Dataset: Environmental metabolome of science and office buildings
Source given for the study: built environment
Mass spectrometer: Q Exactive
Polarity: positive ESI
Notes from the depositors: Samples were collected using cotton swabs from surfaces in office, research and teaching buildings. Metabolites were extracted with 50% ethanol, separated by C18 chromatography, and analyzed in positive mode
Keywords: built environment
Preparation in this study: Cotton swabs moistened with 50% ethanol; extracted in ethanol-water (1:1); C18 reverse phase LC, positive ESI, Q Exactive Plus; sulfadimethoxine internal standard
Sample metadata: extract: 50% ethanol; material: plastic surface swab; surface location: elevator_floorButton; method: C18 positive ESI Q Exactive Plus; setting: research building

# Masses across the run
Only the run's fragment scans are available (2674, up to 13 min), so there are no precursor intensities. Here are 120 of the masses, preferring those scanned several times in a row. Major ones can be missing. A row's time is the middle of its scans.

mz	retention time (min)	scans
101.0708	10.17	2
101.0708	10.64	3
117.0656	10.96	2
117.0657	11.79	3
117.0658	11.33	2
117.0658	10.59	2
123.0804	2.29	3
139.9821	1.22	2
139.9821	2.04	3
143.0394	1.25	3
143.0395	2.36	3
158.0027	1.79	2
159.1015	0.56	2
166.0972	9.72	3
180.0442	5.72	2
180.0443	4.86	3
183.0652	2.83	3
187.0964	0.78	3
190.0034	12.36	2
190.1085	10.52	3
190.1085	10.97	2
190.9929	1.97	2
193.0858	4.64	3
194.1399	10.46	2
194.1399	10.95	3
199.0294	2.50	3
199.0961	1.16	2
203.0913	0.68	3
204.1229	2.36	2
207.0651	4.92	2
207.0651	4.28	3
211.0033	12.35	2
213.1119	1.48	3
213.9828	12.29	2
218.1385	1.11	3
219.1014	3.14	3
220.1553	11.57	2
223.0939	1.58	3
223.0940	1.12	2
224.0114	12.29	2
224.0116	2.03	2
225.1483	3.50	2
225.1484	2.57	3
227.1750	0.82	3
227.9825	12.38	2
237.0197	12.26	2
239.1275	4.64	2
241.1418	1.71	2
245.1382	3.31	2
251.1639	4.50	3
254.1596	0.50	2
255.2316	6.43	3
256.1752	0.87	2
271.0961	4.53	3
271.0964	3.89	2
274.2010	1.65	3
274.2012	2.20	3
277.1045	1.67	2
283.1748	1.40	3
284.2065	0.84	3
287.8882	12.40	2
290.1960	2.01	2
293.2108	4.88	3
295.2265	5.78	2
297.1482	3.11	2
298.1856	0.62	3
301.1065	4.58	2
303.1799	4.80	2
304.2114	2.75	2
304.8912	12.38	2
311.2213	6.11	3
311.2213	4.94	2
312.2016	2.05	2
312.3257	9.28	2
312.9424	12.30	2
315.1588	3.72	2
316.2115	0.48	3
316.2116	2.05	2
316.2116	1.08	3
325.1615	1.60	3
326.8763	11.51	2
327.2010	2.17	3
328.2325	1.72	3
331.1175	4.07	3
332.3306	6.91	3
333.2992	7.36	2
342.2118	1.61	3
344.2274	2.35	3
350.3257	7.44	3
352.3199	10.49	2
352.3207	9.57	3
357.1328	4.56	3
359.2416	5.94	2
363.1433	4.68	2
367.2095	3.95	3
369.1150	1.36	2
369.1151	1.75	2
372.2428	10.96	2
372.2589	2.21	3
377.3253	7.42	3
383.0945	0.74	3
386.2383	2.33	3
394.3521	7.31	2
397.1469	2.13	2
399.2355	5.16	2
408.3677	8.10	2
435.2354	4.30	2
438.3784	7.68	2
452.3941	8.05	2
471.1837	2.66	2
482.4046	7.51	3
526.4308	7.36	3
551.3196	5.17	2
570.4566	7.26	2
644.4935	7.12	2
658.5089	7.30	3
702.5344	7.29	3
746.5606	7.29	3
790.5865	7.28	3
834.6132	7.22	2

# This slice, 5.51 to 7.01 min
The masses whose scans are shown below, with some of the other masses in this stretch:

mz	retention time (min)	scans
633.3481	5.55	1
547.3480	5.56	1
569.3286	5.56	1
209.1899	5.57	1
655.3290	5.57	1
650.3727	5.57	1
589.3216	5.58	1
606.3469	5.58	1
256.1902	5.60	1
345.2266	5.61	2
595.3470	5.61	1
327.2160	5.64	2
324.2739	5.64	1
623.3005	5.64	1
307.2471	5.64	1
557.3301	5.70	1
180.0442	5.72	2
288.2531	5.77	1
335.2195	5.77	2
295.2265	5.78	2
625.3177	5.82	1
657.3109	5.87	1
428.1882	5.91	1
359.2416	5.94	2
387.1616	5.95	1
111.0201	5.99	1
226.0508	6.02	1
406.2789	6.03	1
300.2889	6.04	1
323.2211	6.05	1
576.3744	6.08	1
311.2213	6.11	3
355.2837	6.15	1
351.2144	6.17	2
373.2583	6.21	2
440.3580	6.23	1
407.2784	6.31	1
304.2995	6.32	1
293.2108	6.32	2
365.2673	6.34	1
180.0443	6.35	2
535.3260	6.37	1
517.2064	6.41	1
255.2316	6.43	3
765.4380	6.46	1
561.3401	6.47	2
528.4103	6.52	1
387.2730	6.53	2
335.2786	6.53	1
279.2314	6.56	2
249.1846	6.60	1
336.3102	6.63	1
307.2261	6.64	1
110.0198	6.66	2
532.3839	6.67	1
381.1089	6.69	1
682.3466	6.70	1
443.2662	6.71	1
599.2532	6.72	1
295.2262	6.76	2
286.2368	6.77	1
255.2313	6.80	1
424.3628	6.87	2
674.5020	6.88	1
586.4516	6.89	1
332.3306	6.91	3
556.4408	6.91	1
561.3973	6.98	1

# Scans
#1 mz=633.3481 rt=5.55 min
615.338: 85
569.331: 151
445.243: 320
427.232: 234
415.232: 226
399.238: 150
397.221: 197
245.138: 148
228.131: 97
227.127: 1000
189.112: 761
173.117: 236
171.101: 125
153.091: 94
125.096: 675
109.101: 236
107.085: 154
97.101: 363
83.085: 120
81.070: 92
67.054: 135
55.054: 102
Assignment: Best ion formula, uncertain: C31H53O13+. This ion alone may not settle the call. (p = 0.80).
Fragment ions:
615.338 = C31H51O12+
569.331 = C30H49O10+
445.243 = C22H37O9+
427.232 = C22H35O8+
415.232 = C21H35O8+
399.238 = C21H35O7+
397.221 = C21H33O7+
245.138 = C12H21O5+
227.127 = C12H19O4+
189.112 = C9H17O4+
173.117 = C9H17O3+
171.101 = C9H15O3+
153.091 = C9H13O2+
125.096 = C8H13O+
109.101 = C8H13+
107.085 = C8H11+
97.101 = C7H13+
83.085 = C6H11+
81.070 = C6H9+
67.054 = C5H7+
55.054 = C4H7+

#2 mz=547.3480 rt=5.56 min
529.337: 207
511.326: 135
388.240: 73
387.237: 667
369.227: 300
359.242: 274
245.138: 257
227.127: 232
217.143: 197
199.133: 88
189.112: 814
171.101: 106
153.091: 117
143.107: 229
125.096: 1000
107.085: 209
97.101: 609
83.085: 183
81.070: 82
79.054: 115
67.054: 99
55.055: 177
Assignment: C28H51O10+; most likely C28H50O10 as [M+H]+. No structure assigned. (p = 0.85).
Fragment ions:
529.337 = C28H49O9+
511.326 = C28H47O8+
387.237 = C20H35O7+
369.227 = C20H33O6+
359.242 = C19H35O6+
245.138 = C12H21O5+
227.127 = C12H19O4+
217.143 = C11H21O4+
199.133 = C11H19O3+
189.112 = C9H17O4+
171.101 = C9H15O3+
153.091 = C9H13O2+
143.107 = C8H15O2+
125.096 = C8H13O+
107.085 = C8H11+
97.101 = C7H13+
83.085 = C6H11+
81.070 = C6H9+
79.054 = C6H7+
67.054 = C5H7+
55.055 = C4H7+

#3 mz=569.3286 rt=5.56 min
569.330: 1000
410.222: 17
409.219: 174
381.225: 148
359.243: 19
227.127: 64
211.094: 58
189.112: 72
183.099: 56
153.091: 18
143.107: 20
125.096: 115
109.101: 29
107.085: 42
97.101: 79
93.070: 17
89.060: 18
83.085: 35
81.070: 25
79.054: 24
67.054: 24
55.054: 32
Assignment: Comes out with scan 2, and the two masses fit one molecule, C28H50O10, as [M+H]+ there and [M+Na]+ here. So this ion is probably C28H50NaO10+.
Fragment ions:
569.330 = precursor
409.219 = C20H34NaO7+
381.225 = C19H34NaO6+
359.243 = C19H35O6+
227.127 = C12H19O4+
211.094 = C9H16NaO4+
189.112 = C9H17O4+
183.099 = C8H16NaO3+
153.091 = C9H13O2+
143.107 = C8H15O2+
125.096 = C8H13O+
109.101 = C8H13+
107.085 = C8H11+
97.101 = C7H13+
93.070 = C7H9+
89.060 = C4H9O2+
83.085 = C6H11+
81.070 = C6H9+
79.054 = C6H7+
67.054 = C5H7+
55.054 = C4H7+

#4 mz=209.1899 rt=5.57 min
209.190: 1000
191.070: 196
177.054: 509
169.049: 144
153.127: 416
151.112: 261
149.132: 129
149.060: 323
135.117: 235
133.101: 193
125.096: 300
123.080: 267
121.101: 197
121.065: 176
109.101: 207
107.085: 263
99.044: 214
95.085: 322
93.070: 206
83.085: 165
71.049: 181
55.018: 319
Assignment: C14H25O+; most likely C14H24O as [M+H]+. No structure assigned. (p = 0.78).
Fragment ions:
209.190 = precursor
153.127 = C10H17O+
151.112 = C10H15O+
149.132 = C11H17+
135.117 = C10H15+
125.096 = C8H13O+
123.080 = C8H11O+
121.101 = C9H13+
109.101 = C8H13+
107.085 = C8H11+
95.085 = C7H11+
93.070 = C7H9+
83.085 = C6H11+
71.049 = C4H7O+
55.018 = C3H3O+

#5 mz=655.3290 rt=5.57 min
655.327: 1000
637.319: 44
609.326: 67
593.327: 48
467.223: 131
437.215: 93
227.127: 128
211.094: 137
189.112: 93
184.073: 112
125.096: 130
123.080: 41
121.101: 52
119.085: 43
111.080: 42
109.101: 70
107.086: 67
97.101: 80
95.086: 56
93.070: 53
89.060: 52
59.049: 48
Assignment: Precursor loses H2O to 637.319. Candidate ion formulas, none certain: C31H52NaO13+, score 0.71. If right, neutral C31H52O13, [M+Na]+. If C31H52NaO13+: fragments: 637.319 C31H50NaO12+, 593.327 C30H50NaO10+, 467.223 C22H36NaO9+, 437.215 C21H34NaO8+, 227.127 C12H19O4+, 211.094 C9H16NaO4+, 189.112 C9H17O4+, 125.096 C8H13O+, 123.080 C8H11O+, 121.101 C9H13+, 119.085 C9H11+, 111.080 C7H11O+, 109.101 C8H13+, 107.086 C8H11+, 97.101 C7H13+, 95.086 C7H11+, 93.070 C7H9+, 89.060 C4H9O2+, 59.049 C3H7O+. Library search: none.

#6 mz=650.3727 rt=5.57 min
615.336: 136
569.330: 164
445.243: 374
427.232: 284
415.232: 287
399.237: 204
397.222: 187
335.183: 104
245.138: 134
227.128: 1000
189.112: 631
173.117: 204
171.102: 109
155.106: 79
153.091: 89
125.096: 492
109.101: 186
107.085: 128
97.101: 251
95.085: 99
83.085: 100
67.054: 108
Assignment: Best ion formula, uncertain: C31H56NO13+.
Fragment ions:
615.336 = C31H51O12+
569.330 = C30H49O10+
445.243 = C22H37O9+
427.232 = C22H35O8+
415.232 = C21H35O8+
399.237 = C21H35O7+
397.222 = C21H33O7+
245.138 = C12H21O5+
227.128 = C12H19O4+
189.112 = C9H17O4+
173.117 = C9H17O3+
171.102 = C9H15O3+
155.106 = C9H15O2+
153.091 = C9H13O2+
125.096 = C8H13O+
109.101 = C8H13+
107.085 = C8H11+
97.101 = C7H13+
95.085 = C7H11+
83.085 = C6H11+
67.054 = C5H7+

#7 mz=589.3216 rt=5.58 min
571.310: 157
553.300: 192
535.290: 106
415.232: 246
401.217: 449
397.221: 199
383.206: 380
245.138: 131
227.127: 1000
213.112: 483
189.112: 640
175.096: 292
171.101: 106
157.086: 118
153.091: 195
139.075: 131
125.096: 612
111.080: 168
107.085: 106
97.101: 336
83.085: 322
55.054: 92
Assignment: Best ion formula, uncertain: C29H49O12+.
Fragment ions:
571.310 = C29H47O11+
553.300 = C29H45O10+
535.290 = C29H43O9+
415.232 = C21H35O8+
401.217 = C20H33O8+
397.221 = C21H33O7+
383.206 = C20H31O7+
245.138 = C12H21O5+
227.127 = C12H19O4+
213.112 = C11H17O4+
189.112 = C9H17O4+
175.096 = C8H15O4+
171.101 = C9H15O3+
157.086 = C8H13O3+
153.091 = C9H13O2+
139.075 = C8H11O2+
125.096 = C8H13O+
111.080 = C7H11O+
107.085 = C8H11+
97.101 = C7H13+
83.085 = C6H11+
55.054 = C4H7+

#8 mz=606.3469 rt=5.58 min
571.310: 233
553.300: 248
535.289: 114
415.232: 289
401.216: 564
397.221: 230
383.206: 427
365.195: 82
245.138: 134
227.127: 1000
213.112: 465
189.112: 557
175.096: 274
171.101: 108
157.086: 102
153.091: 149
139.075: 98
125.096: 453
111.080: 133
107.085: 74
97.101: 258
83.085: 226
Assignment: Best ion formula, uncertain: C29H52NO12+.
Fragment ions:
571.310 = C29H47O11+
553.300 = C29H45O10+
535.289 = C29H43O9+
415.232 = C21H35O8+
401.216 = C20H33O8+
397.221 = C21H33O7+
383.206 = C20H31O7+
245.138 = C12H21O5+
227.127 = C12H19O4+
213.112 = C11H17O4+
189.112 = C9H17O4+
175.096 = C8H15O4+
171.101 = C9H15O3+
157.086 = C8H13O3+
153.091 = C9H13O2+
139.075 = C8H11O2+
125.096 = C8H13O+
111.080 = C7H11O+
107.085 = C8H11+
97.101 = C7H13+
83.085 = C6H11+

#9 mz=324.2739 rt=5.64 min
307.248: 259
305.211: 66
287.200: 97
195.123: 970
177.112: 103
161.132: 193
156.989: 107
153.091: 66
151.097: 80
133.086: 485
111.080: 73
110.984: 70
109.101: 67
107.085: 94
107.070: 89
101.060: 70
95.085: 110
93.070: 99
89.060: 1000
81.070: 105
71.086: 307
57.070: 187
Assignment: Tentatively CCCCCCCCOCCOCCOCCOCCO (C16H34O5, [M+NH4]+). (p = 0.64).
Fragment ions:
307.248 = C16H35O5+
195.123 = C8H19O5+
177.112 = C8H17O4+
161.132 = C12H17+
153.091 = C9H13O2+
151.097 = C6H15O4+
133.086 = C6H13O3+
111.080 = C7H11O+
109.101 = C8H13+
107.085 = C8H11+
107.070 = C4H11O3+
101.060 = C5H9O2+
95.085 = C7H11+
93.070 = C7H9+
89.060 = C4H9O2+
81.070 = C6H9+
71.086 = C5H11+
57.070 = C4H9+
Candidates for C16H34O5 [M+NH4]+, with the chance of each:
CCCCCCCCOCCOCCOCCOCCO 64%
something else 36%

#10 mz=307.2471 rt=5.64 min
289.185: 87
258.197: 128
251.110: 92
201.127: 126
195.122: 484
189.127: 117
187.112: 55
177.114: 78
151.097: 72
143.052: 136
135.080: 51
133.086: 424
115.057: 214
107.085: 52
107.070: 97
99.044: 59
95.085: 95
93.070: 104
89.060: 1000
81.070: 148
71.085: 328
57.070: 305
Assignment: Appears at about the same time as scan 9, and together they fit one molecule, C16H34O5, as [M+NH4]+ there and [M+H]+ here. The ion is then C16H35O5+.
Fragment ions:
195.122 = C8H19O5+
135.080 = C9H11O+
133.086 = C6H13O3+
107.085 = C8H11+
107.070 = C4H11O3+
99.044 = C5H7O2+
95.085 = C7H11+
93.070 = C7H9+
89.060 = C4H9O2+
81.070 = C6H9+
71.085 = C5H11+
57.070 = C4H9+
Candidates for C16H34O5 [M+H]+, with the chance of each:
CCCCCCCCOCCOCCOCCOCCO 42%
something else 58%

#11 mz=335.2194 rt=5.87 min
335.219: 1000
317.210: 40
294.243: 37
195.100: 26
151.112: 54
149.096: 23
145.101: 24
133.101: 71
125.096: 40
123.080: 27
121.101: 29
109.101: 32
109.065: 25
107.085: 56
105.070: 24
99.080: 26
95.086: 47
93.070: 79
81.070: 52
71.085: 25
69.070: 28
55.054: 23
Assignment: Ion formula C18H32NaO4+; adduct and structure open. This ion alone may not settle the call. (p = 0.97).
Fragment ions:
335.219 = precursor
195.100 = C11H15O3+
151.112 = C10H15O+
149.096 = C10H13O+
145.101 = C11H13+
133.101 = C10H13+
125.096 = C8H13O+
123.080 = C8H11O+
121.101 = C9H13+
109.101 = C8H13+
109.065 = C7H9O+
107.085 = C8H11+
105.070 = C8H9+
99.080 = C6H11O+
95.086 = C7H11+
93.070 = C7H9+
81.070 = C6H9+
71.085 = C5H11+
69.070 = C5H9+
55.054 = C4H7+

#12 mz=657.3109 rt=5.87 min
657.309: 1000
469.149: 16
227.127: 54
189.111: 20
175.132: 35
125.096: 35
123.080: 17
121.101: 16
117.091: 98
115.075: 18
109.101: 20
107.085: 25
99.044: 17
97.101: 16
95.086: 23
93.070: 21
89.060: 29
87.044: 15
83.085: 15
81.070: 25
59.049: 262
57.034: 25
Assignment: Candidate ion formulas, none certain: C32H49O14+, score 0.85. If right, neutral C32H48O14, [M+H]+. If C32H49O14+: fragment formulas: 227.127 C12H19O4+, 189.111 C9H17O4+, 175.132 C9H19O3+, 125.096 C8H13O+, 123.080 C8H11O+, 121.101 C9H13+, 117.091 C6H13O2+, 115.075 C6H11O2+, 109.101 C8H13+, 107.085 C8H11+, 99.044 C5H7O2+, 97.101 C7H13+, 95.086 C7H11+, 93.070 C7H9+, 89.060 C4H9O2+, 87.044 C4H7O2+, 83.085 C6H11+, 81.070 C6H9+, 59.049 C3H7O+, 57.034 C3H5O+. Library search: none.

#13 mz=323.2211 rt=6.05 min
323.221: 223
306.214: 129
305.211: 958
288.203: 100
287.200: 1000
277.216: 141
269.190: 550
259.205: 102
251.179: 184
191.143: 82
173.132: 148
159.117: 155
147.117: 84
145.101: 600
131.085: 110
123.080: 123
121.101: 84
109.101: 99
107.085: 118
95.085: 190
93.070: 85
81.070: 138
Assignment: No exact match. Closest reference: aphidicolin, CC1(CO)C(O)CCC2(C)C1CCC1CC3CC12CCC3(O)CO ([M+H-H2O]+ 321.2424), shifted by +1.9793 (+O -CH2). That gives C19H31O4+. The scaffold is a hypothesis.
Fragment ions:
323.221 = precursor
305.211 = C19H29O3+
287.200 = C19H27O2+
269.190 = C19H25O+
259.205 = C18H27O+
173.132 = C13H17+
159.117 = C12H15+
147.117 = C11H15+
145.101 = C11H13+
131.085 = C10H11+
123.080 = C8H11O+
121.101 = C9H13+
109.101 = C8H13+
107.085 = C8H11+
95.085 = C7H11+
93.070 = C7H9+
81.070 = C6H9+

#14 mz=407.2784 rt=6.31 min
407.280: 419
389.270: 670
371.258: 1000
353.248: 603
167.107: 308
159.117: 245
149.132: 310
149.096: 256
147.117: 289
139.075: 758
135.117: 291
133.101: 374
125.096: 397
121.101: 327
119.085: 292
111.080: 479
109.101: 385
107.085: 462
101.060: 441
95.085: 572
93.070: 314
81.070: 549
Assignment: Ion formula C24H39O5+; adduct and structure open. (p = 0.99).
Fragment ions:
407.280 = precursor
371.258 = C24H35O3+
353.248 = C24H33O2+
167.107 = C10H15O2+
159.117 = C12H15+
149.132 = C11H17+
149.096 = C10H13O+
147.117 = C11H15+
139.075 = C8H11O2+
135.117 = C10H15+
133.101 = C10H13+
125.096 = C8H13O+
121.101 = C9H13+
119.085 = C9H11+
111.080 = C7H11O+
109.101 = C8H13+
107.085 = C8H11+
101.060 = C5H9O2+
95.085 = C7H11+
93.070 = C7H9+
81.070 = C6H9+

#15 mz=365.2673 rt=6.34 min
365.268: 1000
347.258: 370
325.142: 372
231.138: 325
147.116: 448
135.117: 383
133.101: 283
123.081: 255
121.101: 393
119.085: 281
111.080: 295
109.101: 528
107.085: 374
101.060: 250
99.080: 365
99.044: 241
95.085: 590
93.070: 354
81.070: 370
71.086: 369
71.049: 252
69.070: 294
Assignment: Best ion formula, uncertain: C22H37O4+. (p = 0.83).
Fragment ions:
365.268 = precursor
347.258 = C22H35O3+
147.116 = C11H15+
135.117 = C10H15+
133.101 = C10H13+
123.081 = C8H11O+
121.101 = C9H13+
119.085 = C9H11+
111.080 = C7H11O+
109.101 = C8H13+
107.085 = C8H11+
101.060 = C5H9O2+
99.080 = C6H11O+
99.044 = C5H7O2+
95.085 = C7H11+
93.070 = C7H9+
81.070 = C6H9+
71.086 = C5H11+
71.049 = C4H7O+
69.070 = C5H9+

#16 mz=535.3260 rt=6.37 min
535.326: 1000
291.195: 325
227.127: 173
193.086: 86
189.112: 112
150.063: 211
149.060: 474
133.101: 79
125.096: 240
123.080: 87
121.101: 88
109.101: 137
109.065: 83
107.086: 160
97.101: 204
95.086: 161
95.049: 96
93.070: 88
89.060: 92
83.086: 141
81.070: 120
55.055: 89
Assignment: Precursor ion composition C30H47O8+; no structure assigned.
Fragment ions:
535.326 = precursor
291.195 = C18H27O3+
227.127 = C12H19O4+
193.086 = C11H13O3+
189.112 = C9H17O4+
149.060 = C9H9O2+
133.101 = C10H13+
125.096 = C8H13O+
123.080 = C8H11O+
121.101 = C9H13+
109.101 = C8H13+
109.065 = C7H9O+
107.086 = C8H11+
97.101 = C7H13+
95.086 = C7H11+
95.049 = C6H7O+
93.070 = C7H9+
83.086 = C6H11+
81.070 = C6H9+
55.055 = C4H7+

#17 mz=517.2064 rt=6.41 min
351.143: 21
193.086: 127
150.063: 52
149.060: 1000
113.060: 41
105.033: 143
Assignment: Best ion formula, uncertain: C27H33O10+. (p = 0.90). Class: Benzene and substituted derivatives.
Fragment ions:
193.086 = C11H13O3+
149.060 = C9H9O2+
113.060 = C6H9O2+
105.033 = C7H5O+

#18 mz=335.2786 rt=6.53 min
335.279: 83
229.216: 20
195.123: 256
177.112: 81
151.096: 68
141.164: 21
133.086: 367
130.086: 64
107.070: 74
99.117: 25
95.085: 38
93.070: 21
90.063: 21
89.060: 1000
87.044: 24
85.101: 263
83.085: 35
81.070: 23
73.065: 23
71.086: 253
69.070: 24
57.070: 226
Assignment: Level 3: related to the [M+H]+ ion of 3,6,9,12-Tetraoxatetracosan-1-ol, CCCCCCCCCCCCOCCOCCOCCOCCO, with -C2H4 (-28.0313 Da). Formula C18H38O5, [M+H]+. Likely change: C2H4 fewer (chain two carbons shorter). The formula is firmer than the structure.
Fragment ions:
335.279 = precursor
229.216 = C14H29O2+
195.123 = C8H19O5+
151.096 = C6H15O4+
141.164 = C10H21+
107.070 = C4H11O3+
99.117 = C7H15+
87.044 = C4H7O2+
85.101 = C6H13+
83.085 = C6H11+
73.065 = C4H9O+
71.086 = C5H11+
69.070 = C5H9+
57.070 = C4H9+

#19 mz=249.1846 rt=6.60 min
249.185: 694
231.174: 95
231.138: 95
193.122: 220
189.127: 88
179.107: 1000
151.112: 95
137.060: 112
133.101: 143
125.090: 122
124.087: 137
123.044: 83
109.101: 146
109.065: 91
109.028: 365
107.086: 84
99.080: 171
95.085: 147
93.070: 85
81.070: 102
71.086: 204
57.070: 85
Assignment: Ion formula C16H25O2+; adduct and structure open. (p = 0.99).
Fragment ions:
249.185 = precursor
231.174 = C16H23O+
193.122 = C12H17O2+
189.127 = C13H17O+
179.107 = C11H15O2+
151.112 = C10H15O+
137.060 = C8H9O2+
133.101 = C10H13+
123.044 = C7H7O2+
109.101 = C8H13+
109.065 = C7H9O+
109.028 = C6H5O2+
107.086 = C8H11+
99.080 = C6H11O+
95.085 = C7H11+
93.070 = C7H9+
81.070 = C6H9+
71.086 = C5H11+
57.070 = C4H9+

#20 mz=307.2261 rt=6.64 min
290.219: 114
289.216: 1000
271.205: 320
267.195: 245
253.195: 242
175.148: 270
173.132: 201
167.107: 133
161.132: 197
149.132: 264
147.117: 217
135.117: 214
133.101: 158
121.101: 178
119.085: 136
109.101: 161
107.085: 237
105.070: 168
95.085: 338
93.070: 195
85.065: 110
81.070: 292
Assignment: Ion formula C19H31O3+; adduct and structure open. (p = 1.00).
Fragment ions:
289.216 = C19H29O2+
271.205 = C19H27O+
267.195 = C16H27O3+
253.195 = C19H25+
175.148 = C13H19+
173.132 = C13H17+
167.107 = C10H15O2+
161.132 = C12H17+
149.132 = C11H17+
147.117 = C11H15+
135.117 = C10H15+
133.101 = C10H13+
121.101 = C9H13+
119.085 = C9H11+
109.101 = C8H13+
107.085 = C8H11+
105.070 = C8H9+
95.085 = C7H11+
93.070 = C7H9+
85.065 = C5H9O+
81.070 = C6H9+

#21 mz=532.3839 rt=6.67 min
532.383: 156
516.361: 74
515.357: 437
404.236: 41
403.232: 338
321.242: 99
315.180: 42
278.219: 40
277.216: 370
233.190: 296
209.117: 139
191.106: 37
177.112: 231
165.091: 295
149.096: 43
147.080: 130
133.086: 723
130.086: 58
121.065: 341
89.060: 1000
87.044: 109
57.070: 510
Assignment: Ion formula C28H54NO8+; adduct and structure open. (p = 0.99). Class: Benzene and substituted derivatives.
Fragment ions:
532.383 = precursor
515.357 = C28H51O8+
403.232 = C20H35O8+
315.180 = C16H27O6+
277.216 = C18H29O2+
233.190 = C16H25O+
209.117 = C12H17O3+
165.091 = C10H13O2+
149.096 = C10H13O+
147.080 = C10H11O+
121.065 = C8H9O+
87.044 = C4H7O2+
57.070 = C4H9+

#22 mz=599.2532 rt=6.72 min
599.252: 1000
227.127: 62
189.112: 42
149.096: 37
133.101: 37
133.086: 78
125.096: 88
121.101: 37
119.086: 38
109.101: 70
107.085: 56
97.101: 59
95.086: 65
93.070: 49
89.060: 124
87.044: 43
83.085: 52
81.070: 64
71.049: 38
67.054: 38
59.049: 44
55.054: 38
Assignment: Candidate ion formulas, none certain: C25H43O16+, score 0.86. If C25H43O16+: assigned product ions: 227.127 C12H19O4+, 189.112 C9H17O4+, 149.096 C10H13O+, 133.101 C10H13+, 133.086 C6H13O3+, 125.096 C8H13O+, 121.101 C9H13+, 119.086 C9H11+, 109.101 C8H13+, 107.085 C8H11+, 97.101 C7H13+, 95.086 C7H11+, 93.070 C7H9+, 89.060 C4H9O2+, 87.044 C4H7O2+, 83.085 C6H11+, 81.070 C6H9+, 71.049 C4H7O+, 67.054 C5H7+, 59.049 C3H7O+, 55.054 C4H7+. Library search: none.

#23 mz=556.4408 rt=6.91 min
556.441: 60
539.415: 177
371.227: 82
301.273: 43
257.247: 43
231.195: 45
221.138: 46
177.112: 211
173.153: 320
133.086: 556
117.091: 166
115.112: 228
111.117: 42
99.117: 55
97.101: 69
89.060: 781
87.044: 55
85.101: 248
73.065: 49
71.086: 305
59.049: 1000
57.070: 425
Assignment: [M+NH4]+ of C28H58O9; a weak lead is Octaethylene glycol monododecyl ether, CCCCCCCCCCCCOCCOCCOCCOCCOCCOCCOCCOCCO or something close to it. (p = 0.52).
Fragment ions:
556.441 = precursor
539.415 = C28H59O9+
371.227 = C16H35O9+
301.273 = C18H37O3+
257.247 = C16H33O2+
231.195 = C13H27O3+
221.138 = C10H21O5+
177.112 = C8H17O4+
173.153 = C10H21O2+
133.086 = C6H13O3+
117.091 = C6H13O2+
115.112 = C7H15O+
111.117 = C8H15+
99.117 = C7H15+
97.101 = C7H13+
89.060 = C4H9O2+
87.044 = C4H7O2+
85.101 = C6H13+
73.065 = C4H9O+
71.086 = C5H11+
59.049 = C3H7O+
57.070 = C4H9+
Candidates for C28H58O9 [M+NH4]+, with the chance of each:
Octaethylene glycol monododecyl ether, CCCCCCCCCCCCOCCOCCOCCOCCOCCOCCOCCOCCO 42%
CCCCCCCCCCOCC(C)OCC(C)OCCOCCOCCOCCOCCOCCO 6%
CCCCCCCCCCCOCC(C)OCCOCCOCCOCCOCCOCCOCCO 4%
something else 48%

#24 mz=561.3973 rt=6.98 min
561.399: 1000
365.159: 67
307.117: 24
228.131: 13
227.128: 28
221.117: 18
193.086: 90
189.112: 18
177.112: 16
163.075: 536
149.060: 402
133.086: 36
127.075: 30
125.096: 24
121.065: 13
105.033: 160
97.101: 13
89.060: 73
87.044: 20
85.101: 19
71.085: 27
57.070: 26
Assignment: Elutes with scan 23, and together they fit one molecule, C28H58O9, as [M+NH4]+ there and [M+Na]+ here. That would make the ion C28H58NaO9+.
Fragment ions:
561.399 = precursor
227.128 = C12H19O4+
193.086 = C11H13O3+
163.075 = C10H11O2+
149.060 = C9H9O2+
133.086 = C6H13O3+
127.075 = C7H11O2+
125.096 = C8H13O+
105.033 = C7H5O+
89.060 = C4H9O2+
71.085 = C5H11+
57.070 = C4H9+

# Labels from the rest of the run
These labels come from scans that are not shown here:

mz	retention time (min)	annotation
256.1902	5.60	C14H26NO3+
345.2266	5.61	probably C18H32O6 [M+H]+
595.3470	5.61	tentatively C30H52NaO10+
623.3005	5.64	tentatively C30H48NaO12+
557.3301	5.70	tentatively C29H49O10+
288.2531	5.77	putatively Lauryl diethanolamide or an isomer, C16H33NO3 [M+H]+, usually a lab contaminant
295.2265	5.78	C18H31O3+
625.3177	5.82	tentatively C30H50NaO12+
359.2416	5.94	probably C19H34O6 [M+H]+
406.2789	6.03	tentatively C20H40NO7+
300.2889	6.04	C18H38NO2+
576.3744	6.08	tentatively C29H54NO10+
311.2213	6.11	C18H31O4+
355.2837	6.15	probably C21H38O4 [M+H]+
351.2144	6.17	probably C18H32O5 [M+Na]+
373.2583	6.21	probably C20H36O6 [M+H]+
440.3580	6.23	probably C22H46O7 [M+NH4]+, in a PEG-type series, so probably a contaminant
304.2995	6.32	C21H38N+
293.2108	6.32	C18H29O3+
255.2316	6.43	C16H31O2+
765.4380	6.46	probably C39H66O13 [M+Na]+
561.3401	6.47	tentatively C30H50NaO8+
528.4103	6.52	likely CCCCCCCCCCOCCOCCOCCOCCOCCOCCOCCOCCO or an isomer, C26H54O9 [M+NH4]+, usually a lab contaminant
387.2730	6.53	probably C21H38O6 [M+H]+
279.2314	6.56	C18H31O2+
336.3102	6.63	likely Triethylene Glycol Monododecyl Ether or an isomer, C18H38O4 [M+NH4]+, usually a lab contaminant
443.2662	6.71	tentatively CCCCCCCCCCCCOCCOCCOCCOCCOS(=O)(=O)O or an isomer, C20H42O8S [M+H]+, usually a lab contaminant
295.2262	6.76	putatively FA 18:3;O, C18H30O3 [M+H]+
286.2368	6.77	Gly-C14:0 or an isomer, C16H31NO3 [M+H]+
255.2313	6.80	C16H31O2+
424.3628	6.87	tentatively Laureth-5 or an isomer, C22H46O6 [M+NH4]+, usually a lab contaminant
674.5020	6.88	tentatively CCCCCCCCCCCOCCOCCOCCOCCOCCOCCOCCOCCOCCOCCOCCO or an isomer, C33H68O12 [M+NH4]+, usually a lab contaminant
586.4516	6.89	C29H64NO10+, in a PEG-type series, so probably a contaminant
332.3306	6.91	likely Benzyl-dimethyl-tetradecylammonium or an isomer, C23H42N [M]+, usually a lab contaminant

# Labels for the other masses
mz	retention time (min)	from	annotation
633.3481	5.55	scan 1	tentatively C31H53O13+
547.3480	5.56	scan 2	probably C28H50O10 [M+H]+
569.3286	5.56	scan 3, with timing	probably [M+Na]+ of the molecule that gives 547.3480 (C28H50O10)
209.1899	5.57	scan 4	probably C14H24O [M+H]+
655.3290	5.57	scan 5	unassigned
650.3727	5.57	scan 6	tentatively C31H56NO13+
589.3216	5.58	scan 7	tentatively C29H49O12+
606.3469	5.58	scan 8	tentatively C29H52NO12+
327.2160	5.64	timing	probably [M+H-H2O]+ of the molecule that gives 345.2266 (C18H32O6)
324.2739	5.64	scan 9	tentatively CCCCCCCCOCCOCCOCCOCCO, C16H34O5 [M+NH4]+, usually a lab contaminant
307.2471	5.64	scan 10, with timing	probably [M+H]+ of the molecule that gives 324.2739 (tentatively CCCCCCCCOCCOCCOCCOCCO), usually a lab contaminant
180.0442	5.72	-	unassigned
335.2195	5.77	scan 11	probably C18H32NaO4+
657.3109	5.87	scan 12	unassigned
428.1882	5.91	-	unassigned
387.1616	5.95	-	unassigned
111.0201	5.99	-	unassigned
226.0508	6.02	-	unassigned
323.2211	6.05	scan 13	C19H31O4+
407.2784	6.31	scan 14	C24H39O5+
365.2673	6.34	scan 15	tentatively C22H37O4+
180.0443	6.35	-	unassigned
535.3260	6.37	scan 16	C30H47O8+
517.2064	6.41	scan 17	tentatively C27H33O10+
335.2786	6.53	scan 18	probably C18H38O5 [M+H]+
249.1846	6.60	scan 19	C16H25O2+
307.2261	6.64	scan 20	C19H31O3+
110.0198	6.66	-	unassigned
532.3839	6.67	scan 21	C28H54NO8+, in a PEG-type series, so probably a contaminant
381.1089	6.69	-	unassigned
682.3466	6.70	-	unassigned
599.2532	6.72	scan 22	unassigned
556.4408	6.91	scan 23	tentatively Octaethylene glycol monododecyl ether or an isomer, C28H58O9 [M+NH4]+, usually a lab contaminant
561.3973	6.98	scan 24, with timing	probably [M+Na]+ of the molecule that gives 556.4408 (tentatively Octaethylene glycol monododecyl ether or an isomer), usually a lab contaminant

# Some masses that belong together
- At 5.56 min, 2 masses probably come from one molecule, C28H50O10: 547.3480 [M+H]+ and 569.3286 [M+Na]+.
- At 5.61 min, 2 masses probably come from one molecule, C18H32O6: 345.2266 [M+H]+ and 327.2160 [M+H-H2O]+.
- At 5.64 min, 2 masses probably come from one molecule, tentatively CCCCCCCCOCCOCCOCCOCCO (C16H34O5), usually a lab contaminant: 324.2739 [M+NH4]+ and 307.2471 [M+H]+.
- At 6.91 min, 2 masses probably come from one molecule, tentatively Octaethylene glycol monododecyl ether or an isomer (C28H58O9), usually a lab contaminant: 556.4408 [M+NH4]+ and 561.3973 [M+Na]+.